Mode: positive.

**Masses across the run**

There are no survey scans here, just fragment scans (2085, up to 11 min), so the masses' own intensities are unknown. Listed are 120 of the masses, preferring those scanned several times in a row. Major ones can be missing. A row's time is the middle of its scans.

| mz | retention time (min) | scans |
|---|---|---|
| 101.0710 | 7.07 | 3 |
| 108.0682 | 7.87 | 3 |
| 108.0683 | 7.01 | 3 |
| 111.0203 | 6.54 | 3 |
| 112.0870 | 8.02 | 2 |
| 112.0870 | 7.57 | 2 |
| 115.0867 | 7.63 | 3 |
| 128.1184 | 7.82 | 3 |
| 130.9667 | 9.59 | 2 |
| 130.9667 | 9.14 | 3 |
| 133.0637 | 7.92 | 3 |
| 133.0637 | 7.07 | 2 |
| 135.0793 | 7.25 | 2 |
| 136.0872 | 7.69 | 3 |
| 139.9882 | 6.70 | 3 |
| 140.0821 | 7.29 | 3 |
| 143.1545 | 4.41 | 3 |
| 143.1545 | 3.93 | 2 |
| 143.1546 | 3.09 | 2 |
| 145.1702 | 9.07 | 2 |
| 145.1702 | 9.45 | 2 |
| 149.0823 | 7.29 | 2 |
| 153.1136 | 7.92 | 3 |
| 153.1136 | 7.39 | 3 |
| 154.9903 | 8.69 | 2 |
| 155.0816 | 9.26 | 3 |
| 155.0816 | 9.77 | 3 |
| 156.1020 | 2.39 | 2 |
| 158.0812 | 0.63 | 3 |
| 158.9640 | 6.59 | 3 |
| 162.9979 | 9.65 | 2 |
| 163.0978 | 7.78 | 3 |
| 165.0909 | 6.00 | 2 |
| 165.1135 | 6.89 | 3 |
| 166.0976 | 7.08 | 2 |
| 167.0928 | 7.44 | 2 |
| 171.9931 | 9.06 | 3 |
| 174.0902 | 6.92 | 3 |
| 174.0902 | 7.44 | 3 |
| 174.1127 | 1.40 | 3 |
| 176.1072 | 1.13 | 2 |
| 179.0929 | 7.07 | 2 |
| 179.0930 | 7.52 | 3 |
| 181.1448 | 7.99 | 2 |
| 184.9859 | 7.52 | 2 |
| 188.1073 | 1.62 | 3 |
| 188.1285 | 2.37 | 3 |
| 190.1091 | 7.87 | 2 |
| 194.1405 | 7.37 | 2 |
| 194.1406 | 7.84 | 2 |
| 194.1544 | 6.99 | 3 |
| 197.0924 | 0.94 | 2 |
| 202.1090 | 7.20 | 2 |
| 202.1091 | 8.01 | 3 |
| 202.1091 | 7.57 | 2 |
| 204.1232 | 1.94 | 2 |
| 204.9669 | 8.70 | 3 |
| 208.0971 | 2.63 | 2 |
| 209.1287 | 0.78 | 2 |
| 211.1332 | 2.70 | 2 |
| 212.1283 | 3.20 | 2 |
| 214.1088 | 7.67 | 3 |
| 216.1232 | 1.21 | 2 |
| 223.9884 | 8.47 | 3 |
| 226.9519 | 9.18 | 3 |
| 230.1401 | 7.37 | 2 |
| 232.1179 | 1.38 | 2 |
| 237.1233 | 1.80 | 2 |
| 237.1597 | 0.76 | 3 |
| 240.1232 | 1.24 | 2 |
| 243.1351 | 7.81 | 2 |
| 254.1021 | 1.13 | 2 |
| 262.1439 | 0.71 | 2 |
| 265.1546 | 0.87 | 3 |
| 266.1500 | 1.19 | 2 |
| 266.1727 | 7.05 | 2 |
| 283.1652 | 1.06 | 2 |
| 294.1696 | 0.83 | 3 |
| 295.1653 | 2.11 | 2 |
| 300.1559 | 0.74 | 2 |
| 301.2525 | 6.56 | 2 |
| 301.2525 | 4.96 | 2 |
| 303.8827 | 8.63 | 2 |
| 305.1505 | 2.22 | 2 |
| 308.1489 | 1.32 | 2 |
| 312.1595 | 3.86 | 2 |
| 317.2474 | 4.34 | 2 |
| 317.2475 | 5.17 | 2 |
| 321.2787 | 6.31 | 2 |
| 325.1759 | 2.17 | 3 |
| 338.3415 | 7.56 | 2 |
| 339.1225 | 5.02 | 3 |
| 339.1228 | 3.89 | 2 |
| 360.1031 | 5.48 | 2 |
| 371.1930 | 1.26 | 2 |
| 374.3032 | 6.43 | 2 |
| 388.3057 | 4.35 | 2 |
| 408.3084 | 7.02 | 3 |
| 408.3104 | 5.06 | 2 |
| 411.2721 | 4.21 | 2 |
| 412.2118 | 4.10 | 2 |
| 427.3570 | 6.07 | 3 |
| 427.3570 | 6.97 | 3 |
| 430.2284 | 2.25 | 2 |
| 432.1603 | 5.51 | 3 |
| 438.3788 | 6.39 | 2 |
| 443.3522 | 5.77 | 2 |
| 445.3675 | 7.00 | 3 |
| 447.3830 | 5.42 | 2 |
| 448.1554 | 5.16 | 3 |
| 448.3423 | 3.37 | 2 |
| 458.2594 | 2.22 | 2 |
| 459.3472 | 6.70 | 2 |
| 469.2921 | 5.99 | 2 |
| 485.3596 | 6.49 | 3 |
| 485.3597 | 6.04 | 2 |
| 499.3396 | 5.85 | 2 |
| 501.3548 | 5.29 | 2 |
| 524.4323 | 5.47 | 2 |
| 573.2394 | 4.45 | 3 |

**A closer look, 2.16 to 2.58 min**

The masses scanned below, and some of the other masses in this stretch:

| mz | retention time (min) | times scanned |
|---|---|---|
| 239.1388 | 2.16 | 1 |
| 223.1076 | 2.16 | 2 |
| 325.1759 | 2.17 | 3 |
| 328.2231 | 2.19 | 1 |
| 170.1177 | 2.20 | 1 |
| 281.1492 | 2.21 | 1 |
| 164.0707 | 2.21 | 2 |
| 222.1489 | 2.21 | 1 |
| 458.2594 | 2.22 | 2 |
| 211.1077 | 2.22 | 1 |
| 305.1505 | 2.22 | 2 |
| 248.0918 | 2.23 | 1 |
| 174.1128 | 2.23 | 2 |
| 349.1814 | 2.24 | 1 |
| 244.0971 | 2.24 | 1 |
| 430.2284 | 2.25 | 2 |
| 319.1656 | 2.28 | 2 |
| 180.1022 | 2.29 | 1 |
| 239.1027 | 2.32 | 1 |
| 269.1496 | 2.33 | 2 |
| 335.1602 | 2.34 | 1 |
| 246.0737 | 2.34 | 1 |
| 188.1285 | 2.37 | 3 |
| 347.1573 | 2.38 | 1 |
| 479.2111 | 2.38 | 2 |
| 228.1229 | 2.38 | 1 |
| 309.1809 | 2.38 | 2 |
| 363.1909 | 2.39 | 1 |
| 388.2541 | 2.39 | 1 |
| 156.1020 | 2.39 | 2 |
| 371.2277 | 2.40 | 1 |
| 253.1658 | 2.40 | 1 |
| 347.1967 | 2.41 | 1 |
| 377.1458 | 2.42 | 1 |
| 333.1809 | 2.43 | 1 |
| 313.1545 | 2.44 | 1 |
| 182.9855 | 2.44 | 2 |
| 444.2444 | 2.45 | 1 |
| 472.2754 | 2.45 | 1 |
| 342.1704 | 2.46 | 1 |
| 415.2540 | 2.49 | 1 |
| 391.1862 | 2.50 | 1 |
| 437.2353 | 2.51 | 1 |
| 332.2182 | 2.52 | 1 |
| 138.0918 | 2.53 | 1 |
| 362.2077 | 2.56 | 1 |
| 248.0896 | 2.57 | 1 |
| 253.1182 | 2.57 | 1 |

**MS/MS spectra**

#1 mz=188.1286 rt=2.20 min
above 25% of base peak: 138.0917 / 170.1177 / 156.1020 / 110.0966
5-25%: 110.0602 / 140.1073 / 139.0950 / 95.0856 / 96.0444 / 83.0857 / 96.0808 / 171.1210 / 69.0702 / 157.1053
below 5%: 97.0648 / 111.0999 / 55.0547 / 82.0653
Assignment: Ion C9H18NO3+, likely [M+H]+ of C9H17NO3; structure open. Confidence 0.99.
Peak formulas, by exact mass:
170.1177: C9H16NO2+
156.1020: C8H14NO2+
140.1073: C8H14NO+
138.0917: C8H12NO+
110.0966: C7H12N+
110.0602: C6H8NO+
97.0648: C6H9O+
96.0808: C6H10N+
96.0444: C5H6NO+
95.0856: C7H11+
83.0857: C6H11+
69.0702: C5H9+

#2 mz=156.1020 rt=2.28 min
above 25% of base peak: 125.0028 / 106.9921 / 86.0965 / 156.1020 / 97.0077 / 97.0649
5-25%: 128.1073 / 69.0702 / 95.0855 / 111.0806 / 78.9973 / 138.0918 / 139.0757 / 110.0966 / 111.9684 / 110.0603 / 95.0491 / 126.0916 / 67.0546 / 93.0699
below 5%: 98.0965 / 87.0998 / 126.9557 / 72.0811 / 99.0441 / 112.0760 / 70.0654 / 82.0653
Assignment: Ion C8H14NO2+, likely [M+H]+ of C8H13NO2; structure open.

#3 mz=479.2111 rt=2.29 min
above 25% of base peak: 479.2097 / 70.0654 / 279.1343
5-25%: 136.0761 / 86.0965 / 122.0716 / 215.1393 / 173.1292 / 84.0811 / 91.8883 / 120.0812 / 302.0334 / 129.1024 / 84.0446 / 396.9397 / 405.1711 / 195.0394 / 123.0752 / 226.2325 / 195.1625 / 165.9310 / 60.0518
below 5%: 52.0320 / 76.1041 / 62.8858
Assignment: Best ion formula, uncertain: C20H32N4NaO8+. Another ion of the same compound would help confirm this. Confidence 0.86.
Peak formulas, by exact mass:
479.2097: precursor
279.1343: C14H19N2O4+
215.1393: C10H19N2O3+
195.0394: C8H7N2O4+
173.1292: C8H17N2O2+
136.0761: C8H10NO+
129.1024: C6H13N2O+
122.0716: C6H8N3+
120.0812: C8H10N+
86.0965: C5H12N+
84.0811: C5H10N+
84.0446: C4H6NO+
70.0654: C4H8N+

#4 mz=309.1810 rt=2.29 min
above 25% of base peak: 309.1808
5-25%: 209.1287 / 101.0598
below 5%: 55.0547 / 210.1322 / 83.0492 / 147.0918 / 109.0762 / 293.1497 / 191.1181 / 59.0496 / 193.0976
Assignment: Best ion formula, uncertain: C16H25N2O4+. Confidence 0.58.
Peak formulas, by exact mass:
309.1808: precursor
293.1497: C15H21N2O4+
209.1287: C11H17N2O2+
147.0918: C9H11N2+
109.0762: C6H9N2+
101.0598: C5H9O2+
83.0492: C5H7O+
55.0547: C4H7+

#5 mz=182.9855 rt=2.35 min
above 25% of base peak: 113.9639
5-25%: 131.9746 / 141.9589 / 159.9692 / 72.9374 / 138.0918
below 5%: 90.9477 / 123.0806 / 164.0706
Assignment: Likely inorganic or metal-containing ion. Confidence 0.80.

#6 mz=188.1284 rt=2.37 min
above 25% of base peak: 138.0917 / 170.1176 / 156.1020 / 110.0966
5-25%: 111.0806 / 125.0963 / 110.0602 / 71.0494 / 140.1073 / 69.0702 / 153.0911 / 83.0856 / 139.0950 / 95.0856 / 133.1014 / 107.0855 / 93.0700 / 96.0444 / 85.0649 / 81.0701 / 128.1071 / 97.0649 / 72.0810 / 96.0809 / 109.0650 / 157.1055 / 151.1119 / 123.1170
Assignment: Ion C9H18NO3+, likely [M+H]+ of C9H17NO3; structure open. Confidence 0.95.
Peak formulas, by exact mass:
170.1176: C9H16NO2+
156.1020: C8H14NO2+
153.0911: C9H13O2+
140.1073: C8H14NO+
138.0917: C8H12NO+
128.1071: C7H14NO+
125.0963: C8H13O+
111.0806: C7H11O+
110.0966: C7H12N+
110.0602: C6H8NO+
109.0650: C7H9O+
107.0855: C8H11+
97.0649: C6H9O+
96.0809: C6H10N+
96.0444: C5H6NO+
95.0856: C7H11+
93.0700: C7H9+
85.0649: C5H9O+
83.0856: C6H11+
81.0701: C6H9+
72.0810: C4H10N+
71.0494: C4H7O+
69.0702: C5H9+

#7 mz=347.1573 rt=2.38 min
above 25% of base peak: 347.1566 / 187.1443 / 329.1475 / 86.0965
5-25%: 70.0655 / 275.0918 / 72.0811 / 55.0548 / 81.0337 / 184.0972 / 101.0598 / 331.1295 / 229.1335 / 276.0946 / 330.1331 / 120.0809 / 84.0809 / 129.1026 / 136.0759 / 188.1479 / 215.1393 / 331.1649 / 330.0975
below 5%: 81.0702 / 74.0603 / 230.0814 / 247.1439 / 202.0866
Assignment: Best ion formula, uncertain: C16H24N2NaO5+. Another ion of the same compound would help confirm this. Confidence 0.75.
Peak formulas, by exact mass:
347.1566: precursor
329.1475: C16H22N2NaO4+
247.1439: C14H19N2O2+
230.0814: C13H12NO3+
229.1335: C14H17N2O+
215.1393: C10H19N2O3+
202.0866: C12H12NO2+
187.1443: C9H19N2O2+
184.0972: C9H14NO3+
136.0759: C8H10NO+
129.1026: C6H13N2O+
120.0809: C8H10N+
101.0598: C5H9O2+
86.0965: C5H12N+
84.0809: C5H10N+
81.0702: C6H9+
81.0337: C5H5O+
74.0603: C3H8NO+
72.0811: C4H10N+
70.0655: C4H8N+
55.0548: C4H7+

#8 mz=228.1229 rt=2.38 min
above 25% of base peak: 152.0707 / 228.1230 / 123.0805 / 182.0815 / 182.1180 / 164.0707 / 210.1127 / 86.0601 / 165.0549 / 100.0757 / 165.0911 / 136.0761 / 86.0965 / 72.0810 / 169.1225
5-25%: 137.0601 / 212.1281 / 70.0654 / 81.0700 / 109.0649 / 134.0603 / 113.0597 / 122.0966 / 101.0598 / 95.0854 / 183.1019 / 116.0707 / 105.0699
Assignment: Ion formula C11H18NO4+; adduct and structure open. Confidence 0.99.
Peak formulas, by exact mass:
228.1230: precursor
210.1127: C11H16NO3+
183.1019: C10H15O3+
182.1180: C10H16NO2+
182.0815: C9H12NO3+
169.1225: C10H17O2+
165.0911: C10H13O2+
165.0549: C9H9O3+
164.0707: C9H10NO2+
152.0707: C8H10NO2+
137.0601: C8H9O2+
136.0761: C8H10NO+
134.0603: C8H8NO+
123.0805: C8H11O+
122.0966: C8H12N+
116.0707: C5H10NO2+
113.0597: C6H9O2+
109.0649: C7H9O+
105.0699: C8H9+
101.0598: C5H9O2+
100.0757: C5H10NO+
95.0854: C7H11+
86.0965: C5H12N+
86.0601: C4H8NO+
81.0700: C6H9+
72.0810: C4H10N+
70.0654: C4H8N+

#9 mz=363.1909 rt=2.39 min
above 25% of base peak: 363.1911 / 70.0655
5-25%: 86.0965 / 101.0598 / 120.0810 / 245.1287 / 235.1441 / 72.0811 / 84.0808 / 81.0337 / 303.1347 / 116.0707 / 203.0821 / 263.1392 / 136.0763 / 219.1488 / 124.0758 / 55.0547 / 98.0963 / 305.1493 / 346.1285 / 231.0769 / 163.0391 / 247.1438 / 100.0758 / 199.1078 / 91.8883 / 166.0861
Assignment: Best ion formula, uncertain: C19H27N2O5+. Confidence 0.58.
Possible structures for C19H26N2O5 [M+H]+ (probability):
CC(C)(C)OC(=O)NC(Cc1ccccc1)C(=O)N1CCCC1C(=O)O (33%)
CC(C)(C)OC(=O)N1CCCC1C(=O)NC(Cc1ccccc1)C(=O)O (5%)
other (62%)
Peak formulas, by exact mass:
363.1911: precursor
305.1493: C16H21N2O4+
303.1347: C16H19N2O4+
263.1392: C14H19N2O3+
247.1438: C14H19N2O2+
245.1287: C14H17N2O2+
235.1441: C13H19N2O2+
231.0769: C12H11N2O3+
219.1488: C13H19N2O+
203.0821: C11H11N2O2+
199.1078: C9H15N2O3+
166.0861: C9H12NO2+
163.0391: C9H7O3+
136.0763: C8H10NO+
124.0758: C7H10NO+
120.0810: C8H10N+
116.0707: C5H10NO2+
101.0598: C5H9O2+
100.0758: C5H10NO+
98.0963: C6H12N+
86.0965: C5H12N+
84.0808: C5H10N+
81.0337: C5H5O+
72.0811: C4H10N+
70.0655: C4H8N+
55.0547: C4H7+

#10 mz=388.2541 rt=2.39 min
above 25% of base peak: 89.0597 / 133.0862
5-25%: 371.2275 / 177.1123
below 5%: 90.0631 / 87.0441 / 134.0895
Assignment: Octaethylene glycol, OCCOCCOCCOCCOCCOCCOCCOCCO; C16H34O9, [M+NH4]+. No standard was run. Confidence 0.90. Class: Organooxygen compounds.
Possible structures for C16H34O9 [M+NH4]+ (probability):
Octaethylene glycol, OCCOCCOCCOCCOCCOCCOCCOCCO (90%)
other (10%)
Peak formulas, by exact mass:
371.2275: C16H35O9+
177.1123: C8H17O4+ from *CCOCCOCCOCCO
133.0862: C6H13O3+ from *CCOCCOCCO
89.0597: C4H9O2+ from *CCOCCO
87.0441: C4H7O2+

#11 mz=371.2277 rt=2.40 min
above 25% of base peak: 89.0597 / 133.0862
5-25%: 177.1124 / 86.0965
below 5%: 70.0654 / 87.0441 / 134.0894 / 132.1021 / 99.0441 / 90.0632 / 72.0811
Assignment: Appears at about the same time as scan 10, and the two masses fit one molecule, C16H34O9, as [M+NH4]+ there and [M+H]+ here. Octaethylene glycol, OCCOCCOCCOCCOCCOCCOCCOCCO; C16H34O9, [M+H]+. No standard was run. Confidence 0.90.
Possible structures for C16H34O9 [M+H]+ (probability):
Octaethylene glycol, OCCOCCOCCOCCOCCOCCOCCOCCO (90%)
other (10%)
Peak formulas, by exact mass:
177.1124: C8H17O4+ from *CCOCCOCCOCCO
133.0862: C6H13O3+ from *CCOCCOCCO
89.0597: C4H9O2+ from *CCOCCO

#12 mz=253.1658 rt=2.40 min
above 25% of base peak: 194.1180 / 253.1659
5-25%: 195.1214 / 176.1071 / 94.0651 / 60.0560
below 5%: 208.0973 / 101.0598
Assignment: Best ion formula, uncertain: C12H21N4O2+. Confidence 0.62.
Peak formulas, by exact mass:
253.1659: precursor
194.1180: C11H16NO2+
176.1071: C11H14NO+
101.0598: C5H9O2+
94.0651: C6H8N+

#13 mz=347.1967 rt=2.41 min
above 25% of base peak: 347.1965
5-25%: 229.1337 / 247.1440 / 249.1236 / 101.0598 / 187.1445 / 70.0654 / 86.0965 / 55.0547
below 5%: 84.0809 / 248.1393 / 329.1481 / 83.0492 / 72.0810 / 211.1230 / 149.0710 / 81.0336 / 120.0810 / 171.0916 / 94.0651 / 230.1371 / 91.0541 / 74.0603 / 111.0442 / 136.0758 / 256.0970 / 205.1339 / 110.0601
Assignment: Ranked ion formulas (unconfirmed): C19H27N2O4+ 0.63. Top candidate: [M+H]+ of C19H26N2O4. If C19H27N2O4+: fragments: 249.1236 C13H17N2O3+, 247.1440 C14H19N2O2+, 229.1337 C14H17N2O+, 211.1230 C14H15N2+, 205.1339 C12H17N2O+, 187.1445 C9H19N2O2+, 171.0916 C11H11N2+, 149.0710 C8H9N2O+, 136.0758 C8H10NO+, 120.0810 C8H10N+, 111.0442 C6H7O2+, 110.0601 C6H8NO+, 101.0598 C5H9O2+, 94.0651 C6H8N+, 91.0541 C7H7+, 86.0965 C5H12N+, 84.0809 C5H10N+, 83.0492 C5H7O+, 81.0336 C5H5O+, 74.0603 C3H8NO+, 72.0810 C4H10N+, 70.0654 C4H8N+, 55.0547 C4H7+.

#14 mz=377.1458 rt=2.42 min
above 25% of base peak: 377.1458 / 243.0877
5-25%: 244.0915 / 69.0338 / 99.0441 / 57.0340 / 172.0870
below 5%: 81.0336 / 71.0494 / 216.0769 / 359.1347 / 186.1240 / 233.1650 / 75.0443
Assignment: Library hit: Riboflavin; C17H20N4O6; [M+H]+; Cc1cc2nc3c(O)nc(=O)nc-3n(CC(O)C(O)C(O)CO)c2cc1C. Isomers are not excluded.
Peak formulas, by exact mass:
377.1458: precursor
359.1347: C17H19N4O5+
243.0877: C12H11N4O2+ from *n1c2nc(=O)nc(O)c-2nc2cc(C)c(C)cc21
216.0769: C11H10N3O2+
172.0870: C10H10N3+
99.0441: C5H7O2+
81.0336: C5H5O+
75.0443: C3H7O2+
71.0494: C4H7O+
69.0338: C4H5O+
57.0340: C3H5O+

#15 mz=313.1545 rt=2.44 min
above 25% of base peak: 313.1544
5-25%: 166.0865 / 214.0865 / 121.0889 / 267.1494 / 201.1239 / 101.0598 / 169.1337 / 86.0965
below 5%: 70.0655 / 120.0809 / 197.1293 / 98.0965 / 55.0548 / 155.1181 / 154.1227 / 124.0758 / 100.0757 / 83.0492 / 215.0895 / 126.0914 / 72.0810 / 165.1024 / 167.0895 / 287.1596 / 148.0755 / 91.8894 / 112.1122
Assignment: Ion C18H21N2O3+, likely [M+H]+ of C18H20N2O3; structure open. Confidence 0.83.
Possible structures for C18H20N2O3 [M+H]+ (probability):
Cc1ccc(NC(=O)NC(Cc2ccccc2)C(=O)O)cc1C (11%)
Cc1cccc(NC(=O)NC(Cc2ccccc2)C(=O)O)c1C (6%)
Phe-Phe, NC(Cc1ccccc1)C(=O)NC(Cc1ccccc1)C(=O)O (5%)
other (78%)
Peak formulas, by exact mass:
313.1544: precursor
267.1494: C17H19N2O+
214.0865: C13H12NO2+
197.1293: C10H17N2O2+
166.0865: C9H12NO2+
165.1024: C9H13N2O+
155.1181: C8H15N2O+
154.1227: C9H16NO+
148.0755: C9H10NO+
126.0914: C7H12NO+
124.0758: C7H10NO+
121.0889: C8H11N+•
120.0809: C8H10N+
112.1122: C7H14N+
101.0598: C5H9O2+
100.0757: C5H10NO+
98.0965: C6H12N+
86.0965: C5H12N+
83.0492: C5H7O+
72.0810: C4H10N+
70.0655: C4H8N+
55.0548: C4H7+

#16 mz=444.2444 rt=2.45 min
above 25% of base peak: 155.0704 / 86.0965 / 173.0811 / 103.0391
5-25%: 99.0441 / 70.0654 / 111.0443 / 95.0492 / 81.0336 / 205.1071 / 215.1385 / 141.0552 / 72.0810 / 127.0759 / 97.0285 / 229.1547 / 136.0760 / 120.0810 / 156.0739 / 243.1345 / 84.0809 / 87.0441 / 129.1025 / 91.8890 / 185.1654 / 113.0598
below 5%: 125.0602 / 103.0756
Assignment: Ion formula C18H38NO11+; adduct and structure open. Confidence 0.95. Class: Organooxygen compounds.
Peak formulas, by exact mass:
205.1071: C9H17O5+
173.0811: C8H13O4+
155.0704: C8H11O3+
141.0552: C7H9O3+
127.0759: C7H11O2+
125.0602: C7H9O2+
113.0598: C6H9O2+
111.0443: C6H7O2+
103.0756: C5H11O2+
103.0391: C4H7O3+
99.0441: C5H7O2+
97.0285: C5H5O2+
95.0492: C6H7O+
87.0441: C4H7O2+
81.0336: C5H5O+

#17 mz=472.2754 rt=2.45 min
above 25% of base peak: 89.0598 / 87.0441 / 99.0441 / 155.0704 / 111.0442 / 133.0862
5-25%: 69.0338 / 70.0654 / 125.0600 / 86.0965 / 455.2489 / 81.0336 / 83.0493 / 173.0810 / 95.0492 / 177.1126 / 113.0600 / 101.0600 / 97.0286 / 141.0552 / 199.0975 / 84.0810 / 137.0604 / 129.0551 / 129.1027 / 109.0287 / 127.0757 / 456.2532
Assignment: Ion formula C20H42NO11+; adduct and structure open. Confidence 0.97.
Peak formulas, by exact mass:
455.2489: C20H39O11+
199.0975: C10H15O4+
177.1126: C8H17O4+
173.0810: C8H13O4+
155.0704: C8H11O3+
141.0552: C7H9O3+
137.0604: C8H9O2+
133.0862: C6H13O3+
129.0551: C6H9O3+
127.0757: C7H11O2+
125.0600: C7H9O2+
113.0600: C6H9O2+
111.0442: C6H7O2+
109.0287: C6H5O2+
101.0600: C5H9O2+
99.0441: C5H7O2+
97.0286: C5H5O2+
95.0492: C6H7O+
89.0598: C4H9O2+
87.0441: C4H7O2+
83.0493: C5H7O+
81.0336: C5H5O+
69.0338: C4H5O+

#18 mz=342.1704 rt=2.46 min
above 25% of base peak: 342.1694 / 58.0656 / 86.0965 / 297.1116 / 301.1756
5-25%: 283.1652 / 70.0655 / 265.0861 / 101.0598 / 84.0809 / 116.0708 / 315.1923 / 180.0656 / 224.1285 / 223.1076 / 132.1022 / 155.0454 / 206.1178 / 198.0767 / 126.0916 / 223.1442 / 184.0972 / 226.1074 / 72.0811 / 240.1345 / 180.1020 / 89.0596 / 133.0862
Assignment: Best ion formula, uncertain: C20H24NO4+. Confidence 0.83.
Peak formulas, by exact mass:
342.1694: precursor
297.1116: C18H17O4+
265.0861: C17H13O3+
226.1074: C11H16NO4+
224.1285: C12H18NO3+
206.1178: C12H16NO2+
198.0767: C9H12NO4+
184.0972: C9H14NO3+
180.1020: C10H14NO2+
180.0656: C9H10NO3+
132.1022: C6H14NO2+
126.0916: C7H12NO+
116.0708: C5H10NO2+
101.0598: C5H9O2+
86.0965: C5H12N+
84.0809: C5H10N+
72.0811: C4H10N+
70.0655: C4H8N+
58.0656: C3H8N+

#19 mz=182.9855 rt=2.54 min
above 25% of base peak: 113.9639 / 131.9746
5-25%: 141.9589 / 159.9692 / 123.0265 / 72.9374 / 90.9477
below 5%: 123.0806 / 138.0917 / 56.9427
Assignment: Likely inorganic or metal-containing ion. Confidence 0.80.

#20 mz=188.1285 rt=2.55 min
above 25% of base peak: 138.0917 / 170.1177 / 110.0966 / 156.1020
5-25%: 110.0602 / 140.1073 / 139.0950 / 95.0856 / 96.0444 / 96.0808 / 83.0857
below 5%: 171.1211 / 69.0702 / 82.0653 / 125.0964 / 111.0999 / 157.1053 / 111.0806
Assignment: Ion C9H18NO3+, likely [M+H]+ of C9H17NO3; structure open. Confidence 0.99.
Peak formulas, by exact mass:
170.1177: C9H16NO2+
156.1020: C8H14NO2+
140.1073: C8H14NO+
138.0917: C8H12NO+
110.0966: C7H12N+
110.0602: C6H8NO+
96.0808: C6H10N+
96.0444: C5H6NO+
95.0856: C7H11+
83.0857: C6H11+
69.0702: C5H9+

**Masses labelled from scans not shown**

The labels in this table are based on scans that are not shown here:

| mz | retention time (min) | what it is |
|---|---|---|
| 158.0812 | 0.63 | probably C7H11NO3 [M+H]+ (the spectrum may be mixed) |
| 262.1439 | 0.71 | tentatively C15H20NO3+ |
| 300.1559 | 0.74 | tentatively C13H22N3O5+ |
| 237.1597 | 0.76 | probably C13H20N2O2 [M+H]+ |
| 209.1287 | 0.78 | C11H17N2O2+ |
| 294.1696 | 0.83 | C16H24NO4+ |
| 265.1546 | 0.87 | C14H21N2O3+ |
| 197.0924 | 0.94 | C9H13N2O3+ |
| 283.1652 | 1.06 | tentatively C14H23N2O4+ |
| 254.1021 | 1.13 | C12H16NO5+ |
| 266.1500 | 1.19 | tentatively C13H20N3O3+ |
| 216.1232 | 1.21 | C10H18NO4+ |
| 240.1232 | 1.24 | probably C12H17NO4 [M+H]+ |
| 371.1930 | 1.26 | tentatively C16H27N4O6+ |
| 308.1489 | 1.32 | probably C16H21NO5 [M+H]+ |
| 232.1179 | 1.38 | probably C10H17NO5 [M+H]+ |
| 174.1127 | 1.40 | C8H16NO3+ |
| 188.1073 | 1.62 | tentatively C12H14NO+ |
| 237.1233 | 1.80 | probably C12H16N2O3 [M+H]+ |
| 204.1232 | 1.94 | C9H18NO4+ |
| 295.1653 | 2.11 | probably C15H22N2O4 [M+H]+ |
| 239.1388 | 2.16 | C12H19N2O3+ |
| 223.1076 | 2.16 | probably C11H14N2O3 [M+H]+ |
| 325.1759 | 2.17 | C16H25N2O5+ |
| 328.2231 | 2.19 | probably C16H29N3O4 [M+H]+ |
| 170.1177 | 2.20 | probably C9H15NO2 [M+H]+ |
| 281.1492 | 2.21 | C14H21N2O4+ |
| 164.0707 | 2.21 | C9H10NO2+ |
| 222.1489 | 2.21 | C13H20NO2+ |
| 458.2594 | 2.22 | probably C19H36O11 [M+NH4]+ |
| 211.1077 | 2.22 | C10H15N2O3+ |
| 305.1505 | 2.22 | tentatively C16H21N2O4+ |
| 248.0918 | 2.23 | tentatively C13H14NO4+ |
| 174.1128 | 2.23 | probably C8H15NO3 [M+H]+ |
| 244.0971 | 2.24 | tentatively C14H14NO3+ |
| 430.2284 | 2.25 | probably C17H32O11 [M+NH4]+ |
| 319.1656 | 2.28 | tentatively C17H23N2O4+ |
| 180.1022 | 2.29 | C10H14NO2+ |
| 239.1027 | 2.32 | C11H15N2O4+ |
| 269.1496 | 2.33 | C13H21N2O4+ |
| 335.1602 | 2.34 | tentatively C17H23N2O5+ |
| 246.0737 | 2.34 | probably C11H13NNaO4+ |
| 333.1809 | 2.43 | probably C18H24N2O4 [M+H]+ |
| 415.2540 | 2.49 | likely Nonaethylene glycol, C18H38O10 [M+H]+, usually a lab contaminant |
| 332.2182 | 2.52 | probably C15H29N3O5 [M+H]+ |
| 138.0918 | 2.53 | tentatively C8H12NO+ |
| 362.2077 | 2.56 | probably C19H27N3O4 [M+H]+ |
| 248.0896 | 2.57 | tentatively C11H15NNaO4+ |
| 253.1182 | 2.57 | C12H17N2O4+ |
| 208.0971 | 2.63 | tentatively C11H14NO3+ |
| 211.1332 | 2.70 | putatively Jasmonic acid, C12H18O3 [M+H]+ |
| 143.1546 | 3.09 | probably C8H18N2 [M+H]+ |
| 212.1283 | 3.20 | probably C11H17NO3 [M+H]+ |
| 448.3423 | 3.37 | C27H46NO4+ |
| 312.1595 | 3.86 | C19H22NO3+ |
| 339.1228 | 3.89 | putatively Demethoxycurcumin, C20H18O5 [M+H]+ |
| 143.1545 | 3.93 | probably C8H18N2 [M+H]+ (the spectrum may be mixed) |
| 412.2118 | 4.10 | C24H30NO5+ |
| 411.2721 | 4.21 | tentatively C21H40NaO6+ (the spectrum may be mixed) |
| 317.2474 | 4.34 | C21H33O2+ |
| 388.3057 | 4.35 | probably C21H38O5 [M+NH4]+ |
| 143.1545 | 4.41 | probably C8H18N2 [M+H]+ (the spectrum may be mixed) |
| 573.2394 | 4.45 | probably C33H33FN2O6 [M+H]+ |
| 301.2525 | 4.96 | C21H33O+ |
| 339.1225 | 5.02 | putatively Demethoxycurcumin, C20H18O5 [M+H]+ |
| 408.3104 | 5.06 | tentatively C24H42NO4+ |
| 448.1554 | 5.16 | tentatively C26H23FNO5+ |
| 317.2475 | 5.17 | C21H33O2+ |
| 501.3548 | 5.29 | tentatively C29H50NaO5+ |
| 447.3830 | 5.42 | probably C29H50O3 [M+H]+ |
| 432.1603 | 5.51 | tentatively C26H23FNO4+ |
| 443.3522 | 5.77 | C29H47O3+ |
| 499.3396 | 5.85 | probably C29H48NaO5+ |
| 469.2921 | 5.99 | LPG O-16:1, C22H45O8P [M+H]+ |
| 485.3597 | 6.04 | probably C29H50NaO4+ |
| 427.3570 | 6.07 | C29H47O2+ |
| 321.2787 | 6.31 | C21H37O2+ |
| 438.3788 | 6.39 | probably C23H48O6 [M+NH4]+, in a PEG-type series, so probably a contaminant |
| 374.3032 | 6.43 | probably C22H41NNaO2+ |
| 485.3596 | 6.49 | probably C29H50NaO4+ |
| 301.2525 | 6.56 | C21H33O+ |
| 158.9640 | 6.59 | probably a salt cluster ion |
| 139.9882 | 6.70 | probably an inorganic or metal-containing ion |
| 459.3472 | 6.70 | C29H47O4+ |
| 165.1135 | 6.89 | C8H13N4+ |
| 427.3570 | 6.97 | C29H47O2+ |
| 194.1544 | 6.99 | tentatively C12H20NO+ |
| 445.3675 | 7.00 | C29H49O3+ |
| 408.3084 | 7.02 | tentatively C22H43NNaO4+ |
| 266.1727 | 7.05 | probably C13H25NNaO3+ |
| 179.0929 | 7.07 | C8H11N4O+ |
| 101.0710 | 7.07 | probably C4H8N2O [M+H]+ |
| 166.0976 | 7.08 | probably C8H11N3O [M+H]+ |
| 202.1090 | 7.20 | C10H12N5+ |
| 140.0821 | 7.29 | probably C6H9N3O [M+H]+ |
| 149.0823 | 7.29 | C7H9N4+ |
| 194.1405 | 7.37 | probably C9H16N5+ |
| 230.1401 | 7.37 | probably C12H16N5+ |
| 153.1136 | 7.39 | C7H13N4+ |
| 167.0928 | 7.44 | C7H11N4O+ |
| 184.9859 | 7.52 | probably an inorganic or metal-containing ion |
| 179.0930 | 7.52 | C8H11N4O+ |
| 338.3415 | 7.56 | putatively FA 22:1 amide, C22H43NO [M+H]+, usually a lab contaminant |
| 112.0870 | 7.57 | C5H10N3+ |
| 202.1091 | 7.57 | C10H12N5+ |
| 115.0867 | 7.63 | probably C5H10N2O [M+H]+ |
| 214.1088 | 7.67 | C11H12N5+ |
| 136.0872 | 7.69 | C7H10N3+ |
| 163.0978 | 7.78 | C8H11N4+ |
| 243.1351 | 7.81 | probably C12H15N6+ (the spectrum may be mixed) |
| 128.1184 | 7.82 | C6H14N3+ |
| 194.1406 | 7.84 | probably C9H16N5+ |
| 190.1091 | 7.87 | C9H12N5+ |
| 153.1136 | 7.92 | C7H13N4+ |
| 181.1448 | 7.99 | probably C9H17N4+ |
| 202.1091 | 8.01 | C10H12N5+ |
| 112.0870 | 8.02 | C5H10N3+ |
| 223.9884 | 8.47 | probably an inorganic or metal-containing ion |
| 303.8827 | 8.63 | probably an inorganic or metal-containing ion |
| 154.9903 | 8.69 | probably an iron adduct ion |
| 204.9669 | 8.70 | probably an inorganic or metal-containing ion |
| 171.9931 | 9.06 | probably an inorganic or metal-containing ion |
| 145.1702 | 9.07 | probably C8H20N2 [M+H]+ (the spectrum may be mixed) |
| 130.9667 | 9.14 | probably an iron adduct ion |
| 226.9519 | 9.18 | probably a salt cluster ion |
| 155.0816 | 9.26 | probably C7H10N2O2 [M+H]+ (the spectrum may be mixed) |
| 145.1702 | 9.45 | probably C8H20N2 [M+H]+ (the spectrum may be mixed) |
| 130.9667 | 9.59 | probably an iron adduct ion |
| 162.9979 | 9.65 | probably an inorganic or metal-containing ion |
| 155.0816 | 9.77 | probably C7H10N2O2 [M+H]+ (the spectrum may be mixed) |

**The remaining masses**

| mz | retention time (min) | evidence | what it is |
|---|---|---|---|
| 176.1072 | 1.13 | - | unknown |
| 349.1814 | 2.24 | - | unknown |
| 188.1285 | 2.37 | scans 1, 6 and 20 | probably C9H17NO3 [M+H]+ |
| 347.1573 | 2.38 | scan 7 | tentatively C16H24N2NaO5+ |
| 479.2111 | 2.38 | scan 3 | tentatively C20H32N4NaO8+ |
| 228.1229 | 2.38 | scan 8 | C11H18NO4+ |
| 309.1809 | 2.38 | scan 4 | tentatively C16H25N2O4+ |
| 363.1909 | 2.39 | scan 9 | tentatively C19H27N2O5+ |
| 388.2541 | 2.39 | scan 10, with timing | probably [M+NH4]+ of the molecule that gives 371.2277 (Octaethylene glycol), usually a lab contaminant |
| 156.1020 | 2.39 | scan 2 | probably C8H13NO2 [M+H]+ |
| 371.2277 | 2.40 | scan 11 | Octaethylene glycol, C16H34O9 [M+H]+, usually a lab contaminant |
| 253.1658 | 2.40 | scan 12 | tentatively C12H21N4O2+ |
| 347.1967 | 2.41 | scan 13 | unknown |
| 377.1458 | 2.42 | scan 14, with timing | putatively Riboflavin, C17H20N4O6 [M+H]+, though it may just be [M+2Na-H]+ of the molecule that gives 333.1809 (C18H24N2O4) |
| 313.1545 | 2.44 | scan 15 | probably C18H20N2O3 [M+H]+ |
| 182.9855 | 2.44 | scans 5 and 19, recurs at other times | probably an inorganic or metal-containing ion (perhaps background, or a peak's tail) |
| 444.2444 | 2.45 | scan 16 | C18H38NO11+ |
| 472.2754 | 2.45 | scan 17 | C20H42NO11+, in a PEG-type series, so probably a contaminant |
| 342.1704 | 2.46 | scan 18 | tentatively C20H24NO4+ |
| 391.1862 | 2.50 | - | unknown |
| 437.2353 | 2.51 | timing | probably [M+Na]+ of the molecule that gives 415.2540 (likely Nonaethylene glycol), usually a lab contaminant |
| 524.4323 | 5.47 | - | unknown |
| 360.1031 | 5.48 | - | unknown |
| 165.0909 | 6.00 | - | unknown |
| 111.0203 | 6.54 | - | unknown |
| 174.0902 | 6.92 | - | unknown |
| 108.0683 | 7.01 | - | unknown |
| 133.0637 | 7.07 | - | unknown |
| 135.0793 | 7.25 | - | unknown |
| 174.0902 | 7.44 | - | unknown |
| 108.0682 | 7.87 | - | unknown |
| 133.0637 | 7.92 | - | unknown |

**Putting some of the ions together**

- At 2.40 min, 2 masses probably come from one molecule, Octaethylene glycol (C16H34O9), usually a lab contaminant: 371.2277 [M+H]+ and 388.2541 [M+NH4]+.
- At 2.49 min, 2 masses probably come from one molecule, likely Nonaethylene glycol (C18H38O10), usually a lab contaminant: 415.2540 [M+H]+ and 437.2353 [M+Na]+.